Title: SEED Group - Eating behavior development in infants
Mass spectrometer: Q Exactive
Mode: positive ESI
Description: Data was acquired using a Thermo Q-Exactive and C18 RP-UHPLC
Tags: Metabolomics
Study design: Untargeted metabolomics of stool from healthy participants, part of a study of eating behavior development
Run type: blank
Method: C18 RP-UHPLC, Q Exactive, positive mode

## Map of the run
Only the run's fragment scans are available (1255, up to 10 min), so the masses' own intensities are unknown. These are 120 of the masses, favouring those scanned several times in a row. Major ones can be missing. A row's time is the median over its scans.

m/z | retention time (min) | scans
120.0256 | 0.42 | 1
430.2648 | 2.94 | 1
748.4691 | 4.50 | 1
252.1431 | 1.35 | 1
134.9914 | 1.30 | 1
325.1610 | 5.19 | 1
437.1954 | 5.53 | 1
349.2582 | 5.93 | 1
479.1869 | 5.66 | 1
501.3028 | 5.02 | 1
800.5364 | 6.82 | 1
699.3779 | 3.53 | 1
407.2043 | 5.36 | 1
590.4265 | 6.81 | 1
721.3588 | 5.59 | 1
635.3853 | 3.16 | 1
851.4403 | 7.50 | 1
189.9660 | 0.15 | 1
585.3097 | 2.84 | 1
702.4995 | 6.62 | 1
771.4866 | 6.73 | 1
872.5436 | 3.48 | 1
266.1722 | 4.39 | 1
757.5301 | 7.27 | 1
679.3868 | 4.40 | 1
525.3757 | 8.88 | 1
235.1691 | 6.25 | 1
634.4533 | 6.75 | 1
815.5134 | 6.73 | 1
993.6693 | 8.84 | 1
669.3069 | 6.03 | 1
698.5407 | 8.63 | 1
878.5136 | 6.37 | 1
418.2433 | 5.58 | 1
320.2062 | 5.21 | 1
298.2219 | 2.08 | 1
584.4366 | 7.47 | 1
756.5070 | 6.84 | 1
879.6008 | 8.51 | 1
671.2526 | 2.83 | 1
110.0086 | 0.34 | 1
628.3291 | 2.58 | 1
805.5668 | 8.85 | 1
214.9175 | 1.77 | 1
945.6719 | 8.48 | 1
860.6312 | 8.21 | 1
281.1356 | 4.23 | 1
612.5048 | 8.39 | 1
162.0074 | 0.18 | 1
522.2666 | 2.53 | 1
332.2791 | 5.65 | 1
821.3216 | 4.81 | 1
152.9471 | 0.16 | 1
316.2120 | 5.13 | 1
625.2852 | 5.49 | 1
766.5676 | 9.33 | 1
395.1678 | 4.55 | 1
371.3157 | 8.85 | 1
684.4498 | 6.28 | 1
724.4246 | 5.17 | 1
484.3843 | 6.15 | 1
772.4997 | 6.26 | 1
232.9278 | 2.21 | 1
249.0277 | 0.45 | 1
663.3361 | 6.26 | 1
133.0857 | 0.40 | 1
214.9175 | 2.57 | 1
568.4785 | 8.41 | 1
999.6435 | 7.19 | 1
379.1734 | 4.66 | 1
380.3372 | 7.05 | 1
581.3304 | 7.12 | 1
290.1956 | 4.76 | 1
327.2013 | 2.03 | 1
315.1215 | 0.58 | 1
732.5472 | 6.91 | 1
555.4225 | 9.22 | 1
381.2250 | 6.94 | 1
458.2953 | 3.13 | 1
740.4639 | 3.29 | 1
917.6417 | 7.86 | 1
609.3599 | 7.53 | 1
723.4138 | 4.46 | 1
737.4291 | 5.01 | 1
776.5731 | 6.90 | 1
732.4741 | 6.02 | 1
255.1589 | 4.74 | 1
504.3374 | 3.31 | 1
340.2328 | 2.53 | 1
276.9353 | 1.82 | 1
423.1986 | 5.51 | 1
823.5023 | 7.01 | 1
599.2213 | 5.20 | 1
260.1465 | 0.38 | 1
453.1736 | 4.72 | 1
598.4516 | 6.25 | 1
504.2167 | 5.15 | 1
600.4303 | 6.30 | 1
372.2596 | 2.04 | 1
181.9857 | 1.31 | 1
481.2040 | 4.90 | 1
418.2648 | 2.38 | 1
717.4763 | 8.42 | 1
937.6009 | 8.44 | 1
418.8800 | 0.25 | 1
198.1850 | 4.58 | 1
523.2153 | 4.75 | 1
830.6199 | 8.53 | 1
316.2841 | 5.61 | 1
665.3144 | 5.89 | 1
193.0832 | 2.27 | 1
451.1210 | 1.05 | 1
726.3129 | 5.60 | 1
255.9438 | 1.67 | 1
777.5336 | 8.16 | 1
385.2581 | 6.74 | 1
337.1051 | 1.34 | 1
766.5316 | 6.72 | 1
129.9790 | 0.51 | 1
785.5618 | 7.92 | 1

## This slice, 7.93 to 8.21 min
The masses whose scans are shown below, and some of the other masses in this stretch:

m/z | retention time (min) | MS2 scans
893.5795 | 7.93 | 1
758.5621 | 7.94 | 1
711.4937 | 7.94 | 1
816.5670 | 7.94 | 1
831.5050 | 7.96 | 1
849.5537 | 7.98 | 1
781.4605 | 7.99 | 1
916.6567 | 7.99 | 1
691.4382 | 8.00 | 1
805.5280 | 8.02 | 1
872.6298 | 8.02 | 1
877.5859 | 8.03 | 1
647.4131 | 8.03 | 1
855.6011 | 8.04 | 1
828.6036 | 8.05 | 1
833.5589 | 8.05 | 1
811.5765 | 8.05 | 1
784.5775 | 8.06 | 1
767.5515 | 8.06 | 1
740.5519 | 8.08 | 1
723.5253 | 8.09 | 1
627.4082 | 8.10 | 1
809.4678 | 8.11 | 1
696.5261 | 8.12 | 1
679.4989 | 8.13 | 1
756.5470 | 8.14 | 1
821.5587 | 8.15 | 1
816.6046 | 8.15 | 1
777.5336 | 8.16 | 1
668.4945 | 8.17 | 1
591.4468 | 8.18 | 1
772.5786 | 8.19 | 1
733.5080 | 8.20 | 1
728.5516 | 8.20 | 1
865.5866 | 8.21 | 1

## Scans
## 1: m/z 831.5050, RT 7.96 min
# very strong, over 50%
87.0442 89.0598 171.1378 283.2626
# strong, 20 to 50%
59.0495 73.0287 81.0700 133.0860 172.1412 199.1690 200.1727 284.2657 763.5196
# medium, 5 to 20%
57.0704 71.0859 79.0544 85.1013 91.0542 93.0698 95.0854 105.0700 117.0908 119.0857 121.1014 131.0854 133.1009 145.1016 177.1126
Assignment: Ion formula probably C48H72NaO10+. The call may need more than this one scan. Confidence 0.60.
Annotated peaks: 57.0704 C4H9+; 59.0495 C3H7O+; 71.0859 C5H11+; 73.0287 C3H5O2+; 79.0544 C6H7+; 81.0700 C6H9+; 85.1013 C6H13+; 87.0442 C4H7O2+; 91.0542 C7H7+; 93.0698 C7H9+; 95.0854 C7H11+; 105.0700 C8H9+; 117.0908 C6H13O2+; 119.0857 C9H11+; 121.1014 C9H13+; 131.0854 C10H11+; 145.1016 C11H13+; 171.1378 C10H19O2+; 199.1690 C12H23O2+; 283.2626 C18H35O2+

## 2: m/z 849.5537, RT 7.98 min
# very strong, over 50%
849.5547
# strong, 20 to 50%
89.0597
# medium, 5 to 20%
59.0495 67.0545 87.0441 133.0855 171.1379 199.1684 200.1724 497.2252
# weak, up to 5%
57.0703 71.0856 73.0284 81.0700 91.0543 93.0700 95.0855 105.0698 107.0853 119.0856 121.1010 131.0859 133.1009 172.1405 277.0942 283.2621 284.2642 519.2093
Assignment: [M+Na]+ of C42H82O15; a weak lead is CCCCCCCCCC(=O)OCCOCCOCCOCCOCCOCCOCCOCCOCCOCCOCCOCCOC(=O)CCCCCCC or something close to it. This ion alone may not settle the call. Confidence 0.51.
Annotated peaks: 57.0703 C4H9+; 59.0495 C3H7O+; 67.0545 C5H7+; 71.0856 C5H11+; 73.0284 C3H5O2+; 81.0700 C6H9+; 87.0441 C4H7O2+; 89.0597 C4H9O2+; 91.0543 C7H7+; 93.0700 C7H9+; 95.0855 C7H11+; 105.0698 C8H9+; 107.0853 C8H11+; 119.0856 C9H11+; 121.1010 C9H13+; 131.0859 C10H11+; 171.1379 C10H19O2+; 199.1684 C12H23O2+; 283.2621 C18H35O2+; 497.2252 C21H37O13+; 849.5547 C42H82NaO15+ precursor

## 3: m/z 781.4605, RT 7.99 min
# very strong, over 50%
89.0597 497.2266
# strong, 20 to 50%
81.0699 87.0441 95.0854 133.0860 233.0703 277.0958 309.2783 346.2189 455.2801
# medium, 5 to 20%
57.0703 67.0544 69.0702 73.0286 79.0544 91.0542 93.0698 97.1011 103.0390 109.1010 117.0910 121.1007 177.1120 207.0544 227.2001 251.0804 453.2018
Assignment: By mass alone: 121.1007 C9H13+, 117.0910 C6H13O2+, 109.1010 C8H13+, 103.0390 C4H7O3+, 97.1011 C7H13+, 95.0854 C7H11+, 93.0698 C7H9+, 91.0542 C7H7+, 89.0597 C4H9O2+, 87.0441 C4H7O2+, 81.0699 C6H9+, 79.0544 C6H7+, 73.0286 C3H5O2+, 69.0702 C5H9+, 67.0544 C5H7+, 57.0703 C4H9+.

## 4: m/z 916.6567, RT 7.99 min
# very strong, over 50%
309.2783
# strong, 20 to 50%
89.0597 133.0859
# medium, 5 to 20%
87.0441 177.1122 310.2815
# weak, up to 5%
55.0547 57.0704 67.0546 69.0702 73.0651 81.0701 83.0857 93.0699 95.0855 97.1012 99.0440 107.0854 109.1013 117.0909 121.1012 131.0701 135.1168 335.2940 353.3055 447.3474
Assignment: [M+NH4]+ of C46H90O16; probably CCCCCCCCC=CCCCCCCCC(=O)OCCOCCOCCOCCOCCOCCOCCOCCOCCOCCOCCOCCOCCOCCO or a near isomer. Confidence 0.74.
Annotated peaks: 69.0702 C5H9+; 83.0857 C6H11+; 87.0441 C4H7O2+; 89.0597 C4H9O2+; 309.2783 C20H37O2+

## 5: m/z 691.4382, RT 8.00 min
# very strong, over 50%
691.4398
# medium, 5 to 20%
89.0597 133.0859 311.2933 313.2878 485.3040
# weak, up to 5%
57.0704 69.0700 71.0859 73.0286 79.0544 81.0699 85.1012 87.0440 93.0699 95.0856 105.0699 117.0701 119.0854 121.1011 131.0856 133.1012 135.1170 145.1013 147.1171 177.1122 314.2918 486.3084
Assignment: By mass alone: 147.1171 C11H15+, 145.1013 C11H13+, 135.1170 C10H15+, 131.0856 C10H11+, 121.1011 C9H13+, 119.0854 C9H11+, 117.0701 C9H9+, 105.0699 C8H9+, 95.0856 C7H11+, 93.0699 C7H9+, 89.0597 C4H9O2+, 87.0440 C4H7O2+, 85.1012 C6H13+, 81.0699 C6H9+, 79.0544 C6H7+, 73.0286 C3H5O2+, 71.0859 C5H11+, 69.0700 C5H9+, 57.0704 C4H9+. Tentative formulas, best first: C34H63N2O12+ 0.14.

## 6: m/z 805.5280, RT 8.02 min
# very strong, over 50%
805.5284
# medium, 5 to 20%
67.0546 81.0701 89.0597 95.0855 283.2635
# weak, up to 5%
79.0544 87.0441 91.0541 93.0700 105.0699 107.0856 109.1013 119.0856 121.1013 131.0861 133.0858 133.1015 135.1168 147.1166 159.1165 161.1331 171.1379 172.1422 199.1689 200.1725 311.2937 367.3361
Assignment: [M+Na]+ of C40H78O14; a weak lead is CCCCCCCCCCCC(=O)OCCOCCOCCOCCOCCOCCOCCOCCOCCOCCOCCOC(=O)CCCCC or something close to it. This ion alone may not settle the call. Confidence 0.51.
Annotated peaks: 67.0546 C5H7+; 79.0544 C6H7+; 81.0701 C6H9+; 87.0441 C4H7O2+; 89.0597 C4H9O2+; 91.0541 C7H7+; 93.0700 C7H9+; 95.0855 C7H11+; 105.0699 C8H9+; 107.0856 C8H11+; 109.1013 C8H13+; 119.0856 C9H11+; 121.1013 C9H13+; 131.0861 C10H11+; 135.1168 C10H15+; 147.1166 C11H15+; 159.1165 C12H15+; 161.1331 C12H17+; 171.1379 C10H19O2+; 199.1689 C12H23O2+; 283.2635 C18H35O2+; 311.2937 C20H39O2+; 367.3361 C27H43+; 805.5284 C40H78NaO14+ precursor

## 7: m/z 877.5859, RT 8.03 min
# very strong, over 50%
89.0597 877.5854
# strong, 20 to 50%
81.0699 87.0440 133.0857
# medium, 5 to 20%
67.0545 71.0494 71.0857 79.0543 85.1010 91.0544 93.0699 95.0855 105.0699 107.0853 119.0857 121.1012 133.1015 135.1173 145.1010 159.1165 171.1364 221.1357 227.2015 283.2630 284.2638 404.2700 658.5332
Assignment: Ion formula probably C44H86NaO15+. This ion alone may not settle the call. Confidence 0.65.
Annotated peaks: 67.0545 C5H7+; 71.0494 C4H7O+; 71.0857 C5H11+; 79.0543 C6H7+; 81.0699 C6H9+; 85.1010 C6H13+; 87.0440 C4H7O2+; 89.0597 C4H9O2+; 91.0544 C7H7+; 93.0699 C7H9+; 95.0855 C7H11+; 105.0699 C8H9+; 107.0853 C8H11+; 119.0857 C9H11+; 121.1012 C9H13+; 135.1173 C10H15+; 145.1010 C11H13+; 159.1165 C12H15+; 227.2015 C14H27O2+; 283.2630 C18H35O2+; 877.5854 C44H86NaO15+ precursor

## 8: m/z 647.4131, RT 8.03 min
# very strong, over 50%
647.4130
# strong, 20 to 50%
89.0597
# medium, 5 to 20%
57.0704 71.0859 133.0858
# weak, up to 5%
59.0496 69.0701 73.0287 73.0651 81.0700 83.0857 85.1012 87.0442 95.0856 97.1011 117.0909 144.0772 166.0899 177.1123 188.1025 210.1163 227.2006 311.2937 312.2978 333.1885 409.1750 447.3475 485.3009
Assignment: By mass alone: 117.0909 C6H13O2+, 97.1011 C7H13+, 89.0597 C4H9O2+, 87.0442 C4H7O2+, 85.1012 C6H13+, 83.0857 C6H11+, 81.0700 C6H9+, 73.0651 C4H9O+, 73.0287 C3H5O2+, 71.0859 C5H11+, 69.0701 C5H9+, 59.0496 C3H7O+, 57.0704 C4H9+.

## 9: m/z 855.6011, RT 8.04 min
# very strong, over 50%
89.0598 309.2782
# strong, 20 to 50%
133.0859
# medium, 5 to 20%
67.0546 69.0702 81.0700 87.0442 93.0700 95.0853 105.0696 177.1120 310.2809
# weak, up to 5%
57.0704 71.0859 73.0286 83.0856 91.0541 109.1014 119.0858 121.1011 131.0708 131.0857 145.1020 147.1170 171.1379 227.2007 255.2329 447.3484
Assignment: Ion formula probably C44H87O15+. Confidence 0.61.
Annotated peaks: 67.0546 C5H7+; 69.0702 C5H9+; 71.0859 C5H11+; 81.0700 C6H9+; 87.0442 C4H7O2+; 89.0598 C4H9O2+; 91.0541 C7H7+; 93.0700 C7H9+; 95.0853 C7H11+; 105.0696 C8H9+; 309.2782 C20H37O2+
Chance of each structure for C44H86O15 [M+H]+: CCCCCCCCC=CCCCCCCCC(=O)OCCOCCOCCOCCOCCOCCOCCOCCOCCOCCOCCOCCOCCO (in silico) 0.19; other 0.81

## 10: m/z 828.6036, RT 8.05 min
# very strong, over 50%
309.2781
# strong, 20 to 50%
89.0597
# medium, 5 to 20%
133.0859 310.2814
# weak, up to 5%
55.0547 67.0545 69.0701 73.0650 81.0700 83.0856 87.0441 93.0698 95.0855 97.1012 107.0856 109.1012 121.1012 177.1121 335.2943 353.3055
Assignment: [M+NH4]+ of C42H82O14; a weak lead is CCCCCCCCC=CCCCCCCCC(=O)OCCOCCOCCOCCOCCOCCOCCOCCOCCOCCOCCOCCO or something close to it. Confidence 0.69.
Annotated peaks: 89.0597 C4H9O2+; 309.2781 C20H37O2+

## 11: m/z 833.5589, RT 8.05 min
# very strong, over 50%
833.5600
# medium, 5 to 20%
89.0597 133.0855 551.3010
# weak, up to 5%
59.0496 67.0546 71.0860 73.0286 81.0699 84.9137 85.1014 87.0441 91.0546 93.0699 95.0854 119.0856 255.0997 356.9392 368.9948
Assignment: Appears at about the same time as scan 10, and together they fit one molecule, C42H82O14, as [M+NH4]+ there and [M+Na]+ here. So this ion is probably C42H82NaO14+.
Annotated peaks: 59.0496 C3H7O+; 67.0546 C5H7+; 71.0860 C5H11+; 73.0286 C3H5O2+; 81.0699 C6H9+; 85.1014 C6H13+; 87.0441 C4H7O2+; 89.0597 C4H9O2+; 91.0546 C7H7+; 93.0699 C7H9+; 95.0854 C7H11+; 119.0856 C9H11+; 833.5600 C42H82NaO14+ precursor

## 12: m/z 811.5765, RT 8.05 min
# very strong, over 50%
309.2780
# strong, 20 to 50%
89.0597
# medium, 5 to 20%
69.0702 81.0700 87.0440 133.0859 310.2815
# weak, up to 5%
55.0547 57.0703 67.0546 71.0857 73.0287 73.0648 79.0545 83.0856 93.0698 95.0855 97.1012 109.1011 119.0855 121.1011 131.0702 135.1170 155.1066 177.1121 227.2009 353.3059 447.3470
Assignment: Elutes with scan 10, and the two masses fit one molecule, C42H82O14, as [M+NH4]+ there and [M+H]+ here. [M+H]+ of C42H82O14; a weak lead is CCCCCCCCC=CCCCCCCCC(=O)OCCOCCOCCOCCOCCOCCOCCOCCOCCOCCOCCOCCO or something close to it. Confidence 0.62.
Annotated peaks: 69.0702 C5H9+; 81.0700 C6H9+; 87.0440 C4H7O2+; 89.0597 C4H9O2+; 95.0855 C7H11+; 309.2780 C20H37O2+

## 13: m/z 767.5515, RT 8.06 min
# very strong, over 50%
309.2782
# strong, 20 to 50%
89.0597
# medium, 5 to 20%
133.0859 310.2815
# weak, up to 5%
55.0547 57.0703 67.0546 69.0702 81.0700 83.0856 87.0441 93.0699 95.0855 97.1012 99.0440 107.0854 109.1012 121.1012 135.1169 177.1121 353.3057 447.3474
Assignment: Ion formula probably C40H79O13+. Confidence 0.57.
Annotated peaks: 69.0702 C5H9+; 89.0597 C4H9O2+; 309.2782 C20H37O2+
Chance of each structure for C40H78O13 [M+H]+: CCCCCCCCC=CCCCCCCCC(=O)OCCOCCOCCOCCOCCOCCOCCOCCOCCOCCOCCO (in silico) 0.14; other 0.86

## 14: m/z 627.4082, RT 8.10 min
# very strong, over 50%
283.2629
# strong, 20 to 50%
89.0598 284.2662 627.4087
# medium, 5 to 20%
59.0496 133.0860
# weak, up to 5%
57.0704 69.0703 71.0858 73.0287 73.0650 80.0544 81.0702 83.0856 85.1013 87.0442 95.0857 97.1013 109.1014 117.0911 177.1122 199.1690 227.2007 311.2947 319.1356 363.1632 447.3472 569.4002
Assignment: Ion formula probably C32H60NaO10+. Confidence 0.59.
Annotated peaks: 59.0496 C3H7O+; 87.0442 C4H7O2+; 89.0598 C4H9O2+; 283.2629 C18H35O2+; 319.1356 C12H24NaO8+; 627.4087 C32H60NaO10+ precursor
Chance of each structure for C32H60O10 [M+Na]+: Tween 80, CCCCCCCCC=CCCCCCCCC(=O)OCCOCC(OCCO)C1OCC(OCCO)C1OCCO 0.14; CCCCCCCCC=CCCCCCCCC(=O)OCCOCCOCCOCCOCCOCCOCC(=O)O (in silico) 0.03; other 0.83

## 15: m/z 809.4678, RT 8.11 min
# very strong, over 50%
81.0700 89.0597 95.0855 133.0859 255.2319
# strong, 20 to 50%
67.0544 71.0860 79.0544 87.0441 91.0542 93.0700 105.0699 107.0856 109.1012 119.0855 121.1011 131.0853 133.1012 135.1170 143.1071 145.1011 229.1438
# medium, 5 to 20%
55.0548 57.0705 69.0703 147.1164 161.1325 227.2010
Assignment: By mass alone: 161.1325 C12H17+, 147.1164 C11H15+, 145.1011 C11H13+, 143.1071 C8H15O2+, 135.1170 C10H15+, 131.0853 C10H11+, 121.1011 C9H13+, 119.0855 C9H11+, 109.1012 C8H13+, 107.0856 C8H11+, 105.0699 C8H9+, 95.0855 C7H11+, 93.0700 C7H9+, 91.0542 C7H7+, 89.0597 C4H9O2+, 87.0441 C4H7O2+, 81.0700 C6H9+, 79.0544 C6H7+, 71.0860 C5H11+, 69.0703 C5H9+, 67.0544 C5H7+, 57.0705 C4H9+, 55.0548 C4H7+. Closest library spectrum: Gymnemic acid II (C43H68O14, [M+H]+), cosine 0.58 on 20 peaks; too weak to name it.

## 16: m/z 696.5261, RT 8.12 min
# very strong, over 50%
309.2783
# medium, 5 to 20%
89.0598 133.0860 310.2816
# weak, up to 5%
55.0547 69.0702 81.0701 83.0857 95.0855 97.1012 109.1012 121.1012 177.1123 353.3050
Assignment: [M+NH4]+ of C36H70O11; a weak lead is CCCCCCCCC=CCCCCCCCC(=O)OCCOCCOCCOCCOCCOCCOCCOCCOCCO or something close to it. Confidence 0.65. Class: Fatty Acyls.
Annotated peaks: 89.0598 C4H9O2+; 309.2783 C20H37O2+

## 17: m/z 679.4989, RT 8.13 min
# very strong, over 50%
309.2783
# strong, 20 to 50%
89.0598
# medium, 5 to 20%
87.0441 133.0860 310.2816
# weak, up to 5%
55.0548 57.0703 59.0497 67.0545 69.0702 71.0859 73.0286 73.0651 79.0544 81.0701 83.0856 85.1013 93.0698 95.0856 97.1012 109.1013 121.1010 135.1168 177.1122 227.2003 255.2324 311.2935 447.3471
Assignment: Appears at about the same time as scan 16, and together they fit one molecule, C36H70O11, as [M+NH4]+ there and [M+H]+ here. [M+H]+ of C36H70O11; a weak lead is CCCCCCCCC=CCCCCCCCC(=O)OCCOCCOCCOCCOCCOCCOCCOCCOCCO or something close to it. Confidence 0.63. Class: Fatty Acyls.
Annotated peaks: 69.0702 C5H9+; 81.0701 C6H9+; 87.0441 C4H7O2+; 89.0598 C4H9O2+; 95.0856 C7H11+; 309.2783 C20H37O2+

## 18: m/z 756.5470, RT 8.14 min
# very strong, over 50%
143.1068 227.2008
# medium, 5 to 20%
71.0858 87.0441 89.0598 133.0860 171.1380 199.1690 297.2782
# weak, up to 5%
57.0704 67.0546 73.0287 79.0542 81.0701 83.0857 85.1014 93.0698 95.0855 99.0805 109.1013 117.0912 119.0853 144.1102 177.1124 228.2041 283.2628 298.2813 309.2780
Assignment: [M+NH4]+ of C38H74O13; probably CCCCCCCCCCCC(=O)OCCOCCOCCOCCOCCOCCOCCOCCOCCOCCOC(=O)CCCCC or a near isomer. Confidence 0.73. Class: Glycerolipids.
Annotated peaks: 57.0704 C4H9+; 71.0858 C5H11+; 87.0441 C4H7O2+; 89.0598 C4H9O2+; 143.1068 C8H15O2+; 171.1380 C10H19O2+; 199.1690 C12H23O2+; 227.2008 C14H27O2+; 297.2782 C19H37O2+

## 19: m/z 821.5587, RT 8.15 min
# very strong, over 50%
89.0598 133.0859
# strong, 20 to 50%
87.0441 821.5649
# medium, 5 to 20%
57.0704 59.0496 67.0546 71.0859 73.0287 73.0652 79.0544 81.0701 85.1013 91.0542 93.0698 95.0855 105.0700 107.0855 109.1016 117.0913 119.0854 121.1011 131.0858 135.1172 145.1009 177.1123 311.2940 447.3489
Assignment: Likely formula C41H82O14 ([M+Na]+, ion C41H82NaO14+). This ion alone may not settle the call. Confidence 0.78.
Annotated peaks: 57.0704 C4H9+; 59.0496 C3H7O+; 67.0546 C5H7+; 71.0859 C5H11+; 73.0287 C3H5O2+; 73.0652 C4H9O+; 79.0544 C6H7+; 81.0701 C6H9+; 85.1013 C6H13+; 87.0441 C4H7O2+; 89.0598 C4H9O2+; 91.0542 C7H7+; 93.0698 C7H9+; 95.0855 C7H11+; 105.0700 C8H9+; 107.0855 C8H11+; 109.1016 C8H13+; 117.0913 C6H13O2+; 119.0854 C9H11+; 121.1011 C9H13+; 131.0858 C10H11+; 135.1172 C10H15+; 145.1009 C11H13+; 311.2940 C20H39O2+; 447.3489 C28H47O4+; 821.5649 C41H82NaO14+ precursor

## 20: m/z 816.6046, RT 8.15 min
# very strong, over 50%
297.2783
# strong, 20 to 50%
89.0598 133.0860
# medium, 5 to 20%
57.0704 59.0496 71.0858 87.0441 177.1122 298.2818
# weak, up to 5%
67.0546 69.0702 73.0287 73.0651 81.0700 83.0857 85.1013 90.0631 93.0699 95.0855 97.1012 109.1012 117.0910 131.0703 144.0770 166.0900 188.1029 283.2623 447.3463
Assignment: Comes out with scan 19, and together they fit one molecule, C41H82O14, as [M+Na]+ there and [M+NH4]+ here. The ion is then C41H86NO14+.
Annotated peaks: 57.0704 C4H9+; 59.0496 C3H7O+; 71.0858 C5H11+; 87.0441 C4H7O2+; 89.0598 C4H9O2+; 297.2783 C19H37O2+
Chance of each structure for C41H82O14 [M+NH4]+: CCCCCCCCCCCCCCCCC(=O)OCCOCCOCCOCCOCCOCCOCCOCCOCCOCCOCCOCCO (in silico) 0.13; other 0.87

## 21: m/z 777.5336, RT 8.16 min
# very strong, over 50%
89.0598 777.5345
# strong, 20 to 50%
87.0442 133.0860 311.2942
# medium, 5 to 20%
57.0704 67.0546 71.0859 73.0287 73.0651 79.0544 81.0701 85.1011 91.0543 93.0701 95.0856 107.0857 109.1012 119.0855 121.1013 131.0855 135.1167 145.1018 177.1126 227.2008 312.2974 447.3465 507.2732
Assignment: Likely formula C39H78O13 ([M+Na]+, ion C39H78NaO13+). This ion alone may not settle the call. Confidence 0.75.
Annotated peaks: 57.0704 C4H9+; 67.0546 C5H7+; 71.0859 C5H11+; 73.0287 C3H5O2+; 73.0651 C4H9O+; 79.0544 C6H7+; 81.0701 C6H9+; 85.1011 C6H13+; 87.0442 C4H7O2+; 89.0598 C4H9O2+; 91.0543 C7H7+; 93.0701 C7H9+; 95.0856 C7H11+; 107.0857 C8H11+; 109.1012 C8H13+; 119.0855 C9H11+; 121.1013 C9H13+; 131.0855 C10H11+; 135.1167 C10H15+; 145.1018 C11H13+; 227.2008 C14H27O2+; 311.2942 C20H39O2+; 777.5345 C39H78NaO13+ precursor

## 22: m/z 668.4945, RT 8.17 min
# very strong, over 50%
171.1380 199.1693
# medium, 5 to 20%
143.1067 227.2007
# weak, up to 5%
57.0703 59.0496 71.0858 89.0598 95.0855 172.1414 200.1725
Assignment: [M+NH4]+ of C34H66O11; best candidate, uncertain: CCCCCCCCCC(=O)OCCOCCOCCOCCOCCOCCOCCOCCOC(=O)CCCCCCC. Confidence 0.52.
Annotated peaks: 57.0703 C4H9+; 143.1067 C8H15O2+; 171.1380 C10H19O2+; 199.1693 C12H23O2+; 227.2007 C14H27O2+
Chance of each structure for C34H66O11 [M+NH4]+: CCCCCCCCCC(=O)OCCOCCOCCOCCOCCOCCOCCOCCOC(=O)CCCCCCC 0.52; CCCCCCCCCC(=O)OCCOCCOCCOCCOCCOCCOCCOCCOC(=O)C(CC)CCCC 0.18; other 0.30

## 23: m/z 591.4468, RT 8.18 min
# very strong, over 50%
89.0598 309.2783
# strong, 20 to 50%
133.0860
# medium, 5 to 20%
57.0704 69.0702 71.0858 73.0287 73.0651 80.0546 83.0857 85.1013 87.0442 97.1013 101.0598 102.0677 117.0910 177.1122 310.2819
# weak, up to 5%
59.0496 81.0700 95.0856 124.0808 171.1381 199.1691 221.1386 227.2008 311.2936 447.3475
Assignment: Likely formula C32H62O9 ([M+H]+, ion C32H63O9+). Confidence 0.73.
Annotated peaks: 57.0704 C4H9+; 59.0496 C3H7O+; 69.0702 C5H9+; 71.0858 C5H11+; 73.0287 C3H5O2+; 73.0651 C4H9O+; 81.0700 C6H9+; 83.0857 C6H11+; 85.1013 C6H13+; 87.0442 C4H7O2+; 95.0856 C7H11+; 97.1013 C7H13+; 101.0598 C5H9O2+; 117.0910 C6H13O2+; 171.1381 C10H19O2+; 199.1691 C12H23O2+; 227.2008 C14H27O2+; 309.2783 C20H37O2+
Chance of each structure for C32H62O9 [M+H]+: CCCCCCCCC=CCCCCCCCC(=O)OCCOCCOCCOCCOCCOCCOCCO (in silico) 0.20; other 0.80

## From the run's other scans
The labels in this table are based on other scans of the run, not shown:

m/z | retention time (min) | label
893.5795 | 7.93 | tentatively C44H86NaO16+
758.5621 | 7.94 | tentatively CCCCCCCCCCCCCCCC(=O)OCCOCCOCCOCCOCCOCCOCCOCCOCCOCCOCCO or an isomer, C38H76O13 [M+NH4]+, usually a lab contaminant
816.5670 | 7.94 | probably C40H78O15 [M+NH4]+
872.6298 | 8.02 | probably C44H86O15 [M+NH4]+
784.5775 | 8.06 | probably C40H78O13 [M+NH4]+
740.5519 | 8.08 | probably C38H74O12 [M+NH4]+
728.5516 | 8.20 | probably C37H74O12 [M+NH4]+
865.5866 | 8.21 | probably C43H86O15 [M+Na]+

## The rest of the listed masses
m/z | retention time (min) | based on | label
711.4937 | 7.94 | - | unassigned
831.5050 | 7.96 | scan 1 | tentatively C48H72NaO10+
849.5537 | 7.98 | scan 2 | tentatively CCCCCCCCCC(=O)OCCOCCOCCOCCOCCOCCOCCOCCOCCOCCOCCOCCOC(=O)CCCCCCC or an isomer, C42H82O15 [M+Na]+, usually a lab contaminant
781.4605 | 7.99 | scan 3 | unassigned
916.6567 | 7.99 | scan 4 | likely CCCCCCCCC=CCCCCCCCC(=O)OCCOCCOCCOCCOCCOCCOCCOCCOCCOCCOCCOCCOCCOCCO or an isomer, C46H90O16 [M+NH4]+, usually a lab contaminant
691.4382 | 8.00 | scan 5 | unassigned
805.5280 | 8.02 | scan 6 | tentatively CCCCCCCCCCCC(=O)OCCOCCOCCOCCOCCOCCOCCOCCOCCOCCOCCOC(=O)CCCCC or an isomer, C40H78O14 [M+Na]+, usually a lab contaminant
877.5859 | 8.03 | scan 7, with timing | probably [M+Na]+ of the molecule that gives 872.6298 (C44H86O15)
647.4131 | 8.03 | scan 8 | unassigned
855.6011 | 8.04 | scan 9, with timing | probably [M+H]+ of the molecule that gives 872.6298 (C44H86O15)
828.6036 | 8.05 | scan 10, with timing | probably [M+NH4]+ of the molecule that gives 811.5765 (C42H82O14), usually a lab contaminant
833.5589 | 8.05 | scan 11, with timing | probably [M+Na]+ of the molecule that gives 811.5765 (C42H82O14), usually a lab contaminant
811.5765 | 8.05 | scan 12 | tentatively CCCCCCCCC=CCCCCCCCC(=O)OCCOCCOCCOCCOCCOCCOCCOCCOCCOCCOCCOCCO or an isomer, C42H82O14 [M+H]+, usually a lab contaminant
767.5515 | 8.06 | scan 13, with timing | probably [M+H]+ of the molecule that gives 784.5775 (C40H78O13)
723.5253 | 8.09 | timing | probably [M+H]+ of the molecule that gives 740.5519 (C38H74O12)
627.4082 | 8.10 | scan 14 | tentatively C32H60NaO10+
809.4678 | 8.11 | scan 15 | unassigned
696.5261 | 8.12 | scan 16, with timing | probably [M+NH4]+ of the molecule that gives 679.4989 (C36H70O11), usually a lab contaminant
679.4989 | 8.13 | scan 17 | tentatively CCCCCCCCC=CCCCCCCCC(=O)OCCOCCOCCOCCOCCOCCOCCOCCOCCO or an isomer, C36H70O11 [M+H]+, usually a lab contaminant
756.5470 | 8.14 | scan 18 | likely CCCCCCCCCCCC(=O)OCCOCCOCCOCCOCCOCCOCCOCCOCCOCCOC(=O)CCCCC or an isomer, C38H74O13 [M+NH4]+, usually a lab contaminant
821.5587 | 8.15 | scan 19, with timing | probably [M+Na]+ of the molecule that gives 816.6046 (C41H82O14)
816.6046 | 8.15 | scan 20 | probably C41H82O14 [M+NH4]+
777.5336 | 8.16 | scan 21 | probably C39H78O13 [M+Na]+
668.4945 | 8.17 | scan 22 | tentatively CCCCCCCCCC(=O)OCCOCCOCCOCCOCCOCCOCCOCCOC(=O)CCCCCCC, C34H66O11 [M+NH4]+, usually a lab contaminant
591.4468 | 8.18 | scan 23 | probably C32H62O9 [M+H]+
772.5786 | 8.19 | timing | probably [M+NH4]+ of the molecule that gives 777.5336 (C39H78O13)
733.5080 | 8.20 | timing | probably [M+Na]+ of the molecule that gives 728.5516 (C37H74O12)

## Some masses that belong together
- At 8.02 min, 3 masses probably come from one molecule, C44H86O15: 872.6298 [M+NH4]+, 855.6011 [M+H]+ and 877.5859 [M+Na]+.
- At 8.05 min, 3 masses probably come from one molecule, tentatively CCCCCCCCC=CCCCCCCCC(=O)OCCOCCOCCOCCOCCOCCOCCOCCOCCOCCOCCOCCO or an isomer (C42H82O14), usually a lab contaminant: 811.5765 [M+H]+, 833.5589 [M+Na]+ and 828.6036 [M+NH4]+.
- At 8.06 min, 2 masses probably come from one molecule, C40H78O13: 784.5775 [M+NH4]+ and 767.5515 [M+H]+.
- At 8.08 min, 2 masses probably come from one molecule, C38H74O12: 740.5519 [M+NH4]+ and 723.5253 [M+H]+.
- At 8.13 min, 2 masses probably come from one molecule, tentatively CCCCCCCCC=CCCCCCCCC(=O)OCCOCCOCCOCCOCCOCCOCCOCCOCCO or an isomer (C36H70O11), usually a lab contaminant: 679.4989 [M+H]+ and 696.5261 [M+NH4]+.
- At 8.15 min, 2 masses probably come from one molecule, C41H82O14: 816.6046 [M+NH4]+ and 821.5587 [M+Na]+.
- At 8.16 min, 2 masses probably come from one molecule, C39H78O13: 777.5336 [M+Na]+ and 772.5786 [M+NH4]+.
- At 8.20 min, 2 masses probably come from one molecule, C37H74O12: 728.5516 [M+NH4]+ and 733.5080 [M+Na]+.